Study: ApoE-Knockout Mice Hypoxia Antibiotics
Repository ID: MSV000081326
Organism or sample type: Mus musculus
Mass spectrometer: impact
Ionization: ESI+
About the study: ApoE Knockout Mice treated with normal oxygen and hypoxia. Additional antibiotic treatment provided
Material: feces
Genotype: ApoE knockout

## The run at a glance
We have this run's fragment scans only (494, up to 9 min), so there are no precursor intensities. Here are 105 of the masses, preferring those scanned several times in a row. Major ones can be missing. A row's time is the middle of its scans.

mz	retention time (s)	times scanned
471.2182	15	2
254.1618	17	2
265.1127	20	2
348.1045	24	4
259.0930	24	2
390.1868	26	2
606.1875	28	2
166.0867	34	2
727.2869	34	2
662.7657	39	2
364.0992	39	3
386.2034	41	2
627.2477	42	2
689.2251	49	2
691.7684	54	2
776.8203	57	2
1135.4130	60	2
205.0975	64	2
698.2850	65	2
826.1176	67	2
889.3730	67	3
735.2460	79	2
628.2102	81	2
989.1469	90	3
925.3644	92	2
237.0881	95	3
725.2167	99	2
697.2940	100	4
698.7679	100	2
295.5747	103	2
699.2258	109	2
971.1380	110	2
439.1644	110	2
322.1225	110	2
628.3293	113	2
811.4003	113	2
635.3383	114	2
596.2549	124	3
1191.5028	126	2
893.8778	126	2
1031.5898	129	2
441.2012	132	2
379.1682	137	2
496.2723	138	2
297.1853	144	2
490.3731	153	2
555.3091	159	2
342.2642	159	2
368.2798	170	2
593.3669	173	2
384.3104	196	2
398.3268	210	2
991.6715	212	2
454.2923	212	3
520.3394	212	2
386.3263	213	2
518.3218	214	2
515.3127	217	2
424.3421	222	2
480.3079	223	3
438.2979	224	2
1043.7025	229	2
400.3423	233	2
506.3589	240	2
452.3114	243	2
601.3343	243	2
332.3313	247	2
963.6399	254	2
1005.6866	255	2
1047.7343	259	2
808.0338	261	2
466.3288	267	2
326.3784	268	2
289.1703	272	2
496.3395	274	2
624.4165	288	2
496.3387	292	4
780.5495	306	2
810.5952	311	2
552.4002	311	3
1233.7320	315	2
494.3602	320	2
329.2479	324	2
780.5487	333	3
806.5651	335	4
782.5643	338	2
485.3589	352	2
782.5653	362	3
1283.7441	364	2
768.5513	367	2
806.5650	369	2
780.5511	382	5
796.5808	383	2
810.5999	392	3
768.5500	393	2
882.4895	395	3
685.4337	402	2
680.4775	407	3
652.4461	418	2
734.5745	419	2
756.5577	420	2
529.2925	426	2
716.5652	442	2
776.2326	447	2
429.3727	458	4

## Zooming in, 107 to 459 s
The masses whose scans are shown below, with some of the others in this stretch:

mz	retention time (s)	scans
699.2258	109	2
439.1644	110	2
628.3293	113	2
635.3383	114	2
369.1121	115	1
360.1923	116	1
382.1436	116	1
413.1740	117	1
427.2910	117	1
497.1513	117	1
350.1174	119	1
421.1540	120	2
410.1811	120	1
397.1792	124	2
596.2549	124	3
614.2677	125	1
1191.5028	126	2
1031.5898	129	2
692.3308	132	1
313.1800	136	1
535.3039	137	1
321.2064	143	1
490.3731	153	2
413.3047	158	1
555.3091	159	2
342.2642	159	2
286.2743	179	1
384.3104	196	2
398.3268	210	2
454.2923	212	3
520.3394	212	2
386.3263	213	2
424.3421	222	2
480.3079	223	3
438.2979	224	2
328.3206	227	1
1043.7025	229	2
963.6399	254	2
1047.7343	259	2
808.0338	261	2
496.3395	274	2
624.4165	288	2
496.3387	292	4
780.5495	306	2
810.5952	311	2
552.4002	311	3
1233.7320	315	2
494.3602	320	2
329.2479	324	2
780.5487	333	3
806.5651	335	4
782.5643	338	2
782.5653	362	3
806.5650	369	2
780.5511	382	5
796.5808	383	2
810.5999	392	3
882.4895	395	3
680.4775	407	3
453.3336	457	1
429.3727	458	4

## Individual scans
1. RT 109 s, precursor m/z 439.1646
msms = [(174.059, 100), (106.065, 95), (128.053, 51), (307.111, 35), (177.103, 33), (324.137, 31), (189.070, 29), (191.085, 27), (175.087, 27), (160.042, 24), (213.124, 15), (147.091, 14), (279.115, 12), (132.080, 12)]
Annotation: Fragment formulas: 307.111 C15H19N2O3S+, 177.103 C10H13N2O+, 175.087 C10H11N2O+, 174.059 C7H12NO2S+, 128.053 C6H10NS+, 106.065 C7H8N+. Ion C19H27N4O6S+, likely [M+H]+ of C19H26N4O6S; structure open. Likely class: Carboxylic acids and derivatives.

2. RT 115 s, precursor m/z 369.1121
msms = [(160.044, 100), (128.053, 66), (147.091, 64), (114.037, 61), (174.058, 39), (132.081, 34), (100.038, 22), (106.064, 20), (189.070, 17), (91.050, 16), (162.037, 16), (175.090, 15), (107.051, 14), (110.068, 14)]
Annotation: Assigned ions: 160.044 C6H10NO2S+, 128.053 C6H10NS+. [M+H]+ of C16H20N2O6S; best candidate, uncertain: CC1(C)SC(C(NC(=O)C(O)c2ccccc2)C(=O)O)NC1C(=O)O.
Candidates for C16H20N2O6S [M+H]+, with the chance of each: CC1(C)SC(C(NC(=O)C(O)c2ccccc2)C(=O)O)NC1C(=O)O 59% | Penicilloic V Acid, CC1(C)SC(C(NC(=O)COc2ccccc2)C(=O)O)NC1C(=O)O 3% | none of these 38%

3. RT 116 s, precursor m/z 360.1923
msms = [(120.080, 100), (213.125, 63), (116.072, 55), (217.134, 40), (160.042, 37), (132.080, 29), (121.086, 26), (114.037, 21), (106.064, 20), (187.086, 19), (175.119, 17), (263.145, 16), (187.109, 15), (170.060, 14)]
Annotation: Ion C19H26N3O4+, likely [M+H]+ of C19H25N3O4; structure open. This scan alone may not settle the call.
Candidates for C19H25N3O4 [M+H]+, with the chance of each: Phe-Pro-Pro, NC(Cc1ccccc1)C(=O)N1CCCC1C(=O)N1CCCC1C(=O)O 25% | Pro-Phe-Pro, O=C(NC(Cc1ccccc1)C(=O)N1CCCC1C(=O)O)C1CCCN1 6% | none of these 69%

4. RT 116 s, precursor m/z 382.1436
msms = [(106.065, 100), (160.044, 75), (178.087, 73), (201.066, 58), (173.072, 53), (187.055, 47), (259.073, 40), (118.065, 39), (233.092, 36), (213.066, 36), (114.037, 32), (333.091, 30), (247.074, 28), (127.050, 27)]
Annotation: Ion C17H24N3O5S+, likely [M+H]+ of C17H23N3O5S; structure open. Likely class: Carboxylic acids and derivatives. This scan alone may not settle the call.

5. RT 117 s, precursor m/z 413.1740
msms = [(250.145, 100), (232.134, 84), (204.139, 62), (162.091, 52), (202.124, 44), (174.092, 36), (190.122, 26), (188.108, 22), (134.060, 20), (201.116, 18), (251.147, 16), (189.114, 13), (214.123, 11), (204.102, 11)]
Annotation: Ion formula probably C19H29N2O6S+. This scan alone may not settle the call.

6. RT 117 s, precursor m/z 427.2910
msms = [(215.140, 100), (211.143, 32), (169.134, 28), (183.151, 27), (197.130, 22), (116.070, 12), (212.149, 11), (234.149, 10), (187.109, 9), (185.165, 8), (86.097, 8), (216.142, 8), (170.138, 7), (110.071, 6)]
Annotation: Ion C21H39N4O5+, likely [M+H]+ of C21H38N4O5; structure open. Likely class: Polypeptides.
Candidates for C21H38N4O5 [M+H]+, with the chance of each: CC(C)CC(NC(=O)C(N)C(C)C)C(=O)N1CCCC1C(=O)NC(C(=O)O)C(C)C 23% | CCC(C)C(NC(=O)C(N)C(C)C)C(=O)N1CCCC1C(=O)NC(C(=O)O)C(C)C (in silico) 9% | none of these 68%

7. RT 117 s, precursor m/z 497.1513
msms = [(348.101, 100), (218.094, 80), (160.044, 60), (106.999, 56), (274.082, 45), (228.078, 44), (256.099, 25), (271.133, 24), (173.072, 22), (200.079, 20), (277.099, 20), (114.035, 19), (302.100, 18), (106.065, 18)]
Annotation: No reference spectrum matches. Formula: undetermined. By mass alone: 106.065 C7H8N+.

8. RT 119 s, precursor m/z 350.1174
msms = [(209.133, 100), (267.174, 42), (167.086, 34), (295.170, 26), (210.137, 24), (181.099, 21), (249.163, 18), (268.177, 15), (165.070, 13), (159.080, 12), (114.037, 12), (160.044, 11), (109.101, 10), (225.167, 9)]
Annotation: The ion is C16H20N3O4S+. This scan alone may not settle the call. Much of the strong signal is not assigned to this ion.

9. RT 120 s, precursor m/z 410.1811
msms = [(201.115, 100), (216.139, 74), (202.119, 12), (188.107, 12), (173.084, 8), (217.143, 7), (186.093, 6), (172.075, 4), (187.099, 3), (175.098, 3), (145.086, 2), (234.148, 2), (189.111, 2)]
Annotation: Ion formula probably C20H28NO8+. This scan alone may not settle the call.

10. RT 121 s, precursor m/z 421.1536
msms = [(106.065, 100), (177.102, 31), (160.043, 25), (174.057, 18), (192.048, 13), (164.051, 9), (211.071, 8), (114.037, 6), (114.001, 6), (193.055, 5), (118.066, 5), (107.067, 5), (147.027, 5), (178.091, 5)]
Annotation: Peaks explained: 211.071 C9H11N2O4+, 192.048 C10H10NOS+, 177.102 C10H13N2O+, 160.043 C6H10NO2S+, 114.037 C5H8NS+, 106.065 C7H8N+. [M+H]+ of C19H24N4O5S; a weak lead is CC(N)C(=O)NC(C(=O)NC1C(=O)N2C1SC(C)(C)C2C(=O)O)c1ccccc1 or something close to it. Likely class: Peptidomimetics.

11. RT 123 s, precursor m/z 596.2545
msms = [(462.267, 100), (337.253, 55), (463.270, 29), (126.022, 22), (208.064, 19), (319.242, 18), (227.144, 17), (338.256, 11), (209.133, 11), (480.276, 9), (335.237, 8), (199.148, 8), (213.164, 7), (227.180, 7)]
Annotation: Peaks explained: 337.253 C24H33O+, 208.064 C7H14NO4S+, 126.022 C2H8NO3S+. [M+H]+ of C26H45NO10S2; a weak lead is 3-Sulfocholyltaurine, CC(CCC(=O)NCCS(=O)(=O)O)C1CCC2C3C(O)CC4CC(OS(=O)(=O)O)CCC4(C)C3CC(O)C12C or something close to it. Likely class: Steroids and steroid derivatives.
Candidates for C26H45NO10S2 [M+H]+, with the chance of each: 3-Sulfocholyltaurine, CC(CCC(=O)NCCS(=O)(=O)O)C1CCC2C3C(O)CC4CC(OS(=O)(=O)O)CCC4(C)C3CC(O)C12C 40% | CC(CCC(=O)NCCS(=O)(=O)O)C1CCC2C3C(OS(=O)(=O)O)CC4CC(O)CCC4(C)C3CC(O)C12C 13% | CC(CCC(=O)NCCS(=O)(=O)O)C1CCC2C3C(OS(=O)(=O)O)C(O)C4CC(O)CCC4(C)C3CCC12C 6% | none of these 41%

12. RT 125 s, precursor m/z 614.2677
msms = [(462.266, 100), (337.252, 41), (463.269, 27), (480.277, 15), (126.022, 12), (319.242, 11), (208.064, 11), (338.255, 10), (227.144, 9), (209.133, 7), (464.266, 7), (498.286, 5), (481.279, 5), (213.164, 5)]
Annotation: Ion formula probably C26H48NO11S2+. This ion alone may not settle the call.

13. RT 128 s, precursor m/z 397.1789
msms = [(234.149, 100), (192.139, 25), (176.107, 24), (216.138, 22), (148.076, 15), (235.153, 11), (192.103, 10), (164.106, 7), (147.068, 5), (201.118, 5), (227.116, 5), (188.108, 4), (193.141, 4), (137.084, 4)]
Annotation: Ion formula probably C19H29N2O5S+.

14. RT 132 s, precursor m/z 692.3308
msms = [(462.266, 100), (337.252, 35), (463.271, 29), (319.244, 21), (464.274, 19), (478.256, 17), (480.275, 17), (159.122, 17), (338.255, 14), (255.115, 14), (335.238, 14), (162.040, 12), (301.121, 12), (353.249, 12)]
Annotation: Assigned product ions: 337.252 C24H33O+, 301.121 C21H17O2+, 162.040 C5H8NO5+. Ion C32H54NO13S+, likely [M+H]+ of C32H53NO13S; structure open. Likely class: Steroids and steroid derivatives.
Candidates for C32H53NO13S [M+H]+, with the chance of each: CC(CCC(=O)NCCS(=O)(=O)O)C1CCC2C3C(O)CC4CC(OC5OC(C(=O)O)C(O)C(O)C5O)CCC4(C)C3CC(O)C12C (in silico) 19% | none of these 81%

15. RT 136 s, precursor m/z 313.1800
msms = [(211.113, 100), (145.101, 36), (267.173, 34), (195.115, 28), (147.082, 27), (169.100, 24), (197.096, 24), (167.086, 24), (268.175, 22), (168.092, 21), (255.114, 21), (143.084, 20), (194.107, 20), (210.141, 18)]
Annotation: Assigned ions: 211.113 C15H15O+, 145.101 C11H13+. Ion C20H25O3+, likely [M+H]+ of C20H24O3; structure open.
Candidates for C20H24O3 [M+H]+, with the chance of each: CCc1c(C)ccc2c1C(=O)CC1C3(C)CCCC21COC3=O 26% | C=C(C)c1ccc2c(c1)C(=O)CC1C(C)(C(=O)O)CCCC21C (in silico) 8% | CCc1c(C)ccc2c1C(=O)CC1C3(C)CCCC21OCC3=O 4% | none of these 62%

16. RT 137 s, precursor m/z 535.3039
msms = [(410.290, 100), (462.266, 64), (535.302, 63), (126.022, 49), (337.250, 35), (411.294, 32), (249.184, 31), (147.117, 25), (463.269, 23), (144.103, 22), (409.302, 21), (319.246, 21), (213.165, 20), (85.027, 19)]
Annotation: Fragments: 249.184 C16H25O2+, 126.022 C2H8NO3S+. Ion C25H47N2O8S+, likely [M+H]+ of C25H46N2O8S; structure open.
Candidates for C25H46N2O8S [M+H]+, with the chance of each: C[N+](C)(C)CC(CC(=O)[O-])OC(=O)CCCCCCCC=CCCCCCC(=O)NCCS(=O)(=O)O (in silico) 21% | none of these 79%

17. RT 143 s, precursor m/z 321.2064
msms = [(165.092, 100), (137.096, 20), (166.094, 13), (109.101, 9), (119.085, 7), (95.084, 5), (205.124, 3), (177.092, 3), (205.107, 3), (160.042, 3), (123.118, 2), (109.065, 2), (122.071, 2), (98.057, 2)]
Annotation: [M+H]+ of C19H28O4. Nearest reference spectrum 5'-Carboxy-alpha-chromanol, O=C(O)C(C)CCCC1(C)CCc2c(C)c(O)c(C)c(C)c2O1; the fit is partial, so an isomer is as likely. Class: Organoheterocyclic compounds > Benzopyrans.

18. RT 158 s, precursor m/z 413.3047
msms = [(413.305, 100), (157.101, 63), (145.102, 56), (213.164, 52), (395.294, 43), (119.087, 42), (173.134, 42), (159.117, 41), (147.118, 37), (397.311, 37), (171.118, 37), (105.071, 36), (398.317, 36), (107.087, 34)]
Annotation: Level 3: related to the [M+H-2H2O]+ ion of Latimerol, CC(CCCC(CO)CO)C1CCC2C3C(O)CC4CC(O)CCC4(C)C3CC(O)C12C, with -H4 (-4.0313 Da). That gives C27H41O3+. The link is tentative.

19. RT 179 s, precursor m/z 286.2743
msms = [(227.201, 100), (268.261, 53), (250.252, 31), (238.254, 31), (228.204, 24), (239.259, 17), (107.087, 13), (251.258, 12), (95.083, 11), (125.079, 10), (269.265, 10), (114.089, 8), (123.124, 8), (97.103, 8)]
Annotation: Fragment formulas: 250.252 C17H32N+, 238.254 C16H32N+, 227.201 C14H27O2+. The ion is C17H36NO2+.

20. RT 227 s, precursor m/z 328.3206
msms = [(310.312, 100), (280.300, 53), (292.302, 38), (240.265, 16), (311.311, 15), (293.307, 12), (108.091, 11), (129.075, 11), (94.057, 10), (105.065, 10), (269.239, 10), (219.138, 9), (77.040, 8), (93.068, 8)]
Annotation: The ion is C20H42NO2+.
Candidates for C20H41NO2 [M+H]+, with the chance of each: N,N-Dimethylsphingosine, CCCCCCCCCCCCCC=CC(O)C(CO)N(C)C 15% | none of these 85%

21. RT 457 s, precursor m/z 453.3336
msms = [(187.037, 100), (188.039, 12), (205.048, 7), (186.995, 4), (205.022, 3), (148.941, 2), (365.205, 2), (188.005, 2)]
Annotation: The ion is C28H46NaO3+. This ion alone may not settle the call.

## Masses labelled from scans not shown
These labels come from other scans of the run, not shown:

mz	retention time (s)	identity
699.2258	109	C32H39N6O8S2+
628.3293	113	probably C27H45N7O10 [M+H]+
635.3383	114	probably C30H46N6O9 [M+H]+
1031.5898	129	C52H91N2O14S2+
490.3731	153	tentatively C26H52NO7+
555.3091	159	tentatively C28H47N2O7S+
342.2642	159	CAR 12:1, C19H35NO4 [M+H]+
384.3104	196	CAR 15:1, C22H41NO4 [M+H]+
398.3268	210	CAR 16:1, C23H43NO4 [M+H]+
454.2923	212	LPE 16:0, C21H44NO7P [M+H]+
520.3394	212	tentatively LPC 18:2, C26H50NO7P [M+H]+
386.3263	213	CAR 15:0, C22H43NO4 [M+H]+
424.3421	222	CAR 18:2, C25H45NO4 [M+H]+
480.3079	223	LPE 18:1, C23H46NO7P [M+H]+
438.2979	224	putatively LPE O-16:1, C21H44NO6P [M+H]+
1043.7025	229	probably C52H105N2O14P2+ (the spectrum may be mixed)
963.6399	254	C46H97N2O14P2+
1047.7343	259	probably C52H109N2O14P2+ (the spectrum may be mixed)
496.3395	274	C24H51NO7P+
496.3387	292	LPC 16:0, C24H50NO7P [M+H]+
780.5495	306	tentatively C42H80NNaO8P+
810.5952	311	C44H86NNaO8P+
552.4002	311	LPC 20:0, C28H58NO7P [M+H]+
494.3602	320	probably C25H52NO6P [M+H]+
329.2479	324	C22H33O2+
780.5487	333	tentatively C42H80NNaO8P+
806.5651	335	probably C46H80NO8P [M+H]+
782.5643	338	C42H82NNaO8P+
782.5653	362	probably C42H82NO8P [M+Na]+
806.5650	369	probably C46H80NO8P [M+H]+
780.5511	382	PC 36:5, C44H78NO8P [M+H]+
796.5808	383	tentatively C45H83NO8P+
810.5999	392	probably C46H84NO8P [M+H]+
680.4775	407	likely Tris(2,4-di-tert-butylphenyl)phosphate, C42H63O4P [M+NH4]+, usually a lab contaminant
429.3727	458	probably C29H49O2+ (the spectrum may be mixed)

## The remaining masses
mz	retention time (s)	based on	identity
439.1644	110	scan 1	probably C19H26N4O6S [M+H]+
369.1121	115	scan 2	tentatively CC1(C)SC(C(NC(=O)C(O)c2ccccc2)C(=O)O)NC1C(=O)O, C16H20N2O6S [M+H]+
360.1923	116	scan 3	probably C19H25N3O4 [M+H]+
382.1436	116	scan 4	probably C17H23N3O5S [M+H]+
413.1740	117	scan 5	tentatively C19H29N2O6S+
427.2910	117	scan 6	probably C21H38N4O5 [M+H]+
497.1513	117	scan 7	unknown
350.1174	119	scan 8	probably C16H20N3O4S+ (the spectrum may be mixed)
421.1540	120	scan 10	tentatively CC(N)C(=O)NC(C(=O)NC1C(=O)N2C1SC(C)(C)C2C(=O)O)c1ccccc1 or an isomer, C19H24N4O5S [M+H]+
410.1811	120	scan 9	tentatively C20H28NO8+
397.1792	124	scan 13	tentatively C19H29N2O5S+
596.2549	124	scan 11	tentatively 3-Sulfocholyltaurine or an isomer, C26H45NO10S2 [M+H]+
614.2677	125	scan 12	tentatively C26H48NO11S2+
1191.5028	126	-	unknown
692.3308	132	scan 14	probably C32H53NO13S [M+H]+
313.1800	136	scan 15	probably C20H24O3 [M+H]+
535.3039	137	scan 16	probably C25H46N2O8S [M+H]+
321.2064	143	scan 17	tentatively 5'-Carboxy-alpha-chromanol or an isomer, C19H28O4 [M+H]+
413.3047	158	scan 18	C27H41O3+
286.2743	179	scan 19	C17H36NO2+
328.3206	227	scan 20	C20H42NO2+
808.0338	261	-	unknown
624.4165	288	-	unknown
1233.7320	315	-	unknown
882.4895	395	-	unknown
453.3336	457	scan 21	probably C28H46NaO3+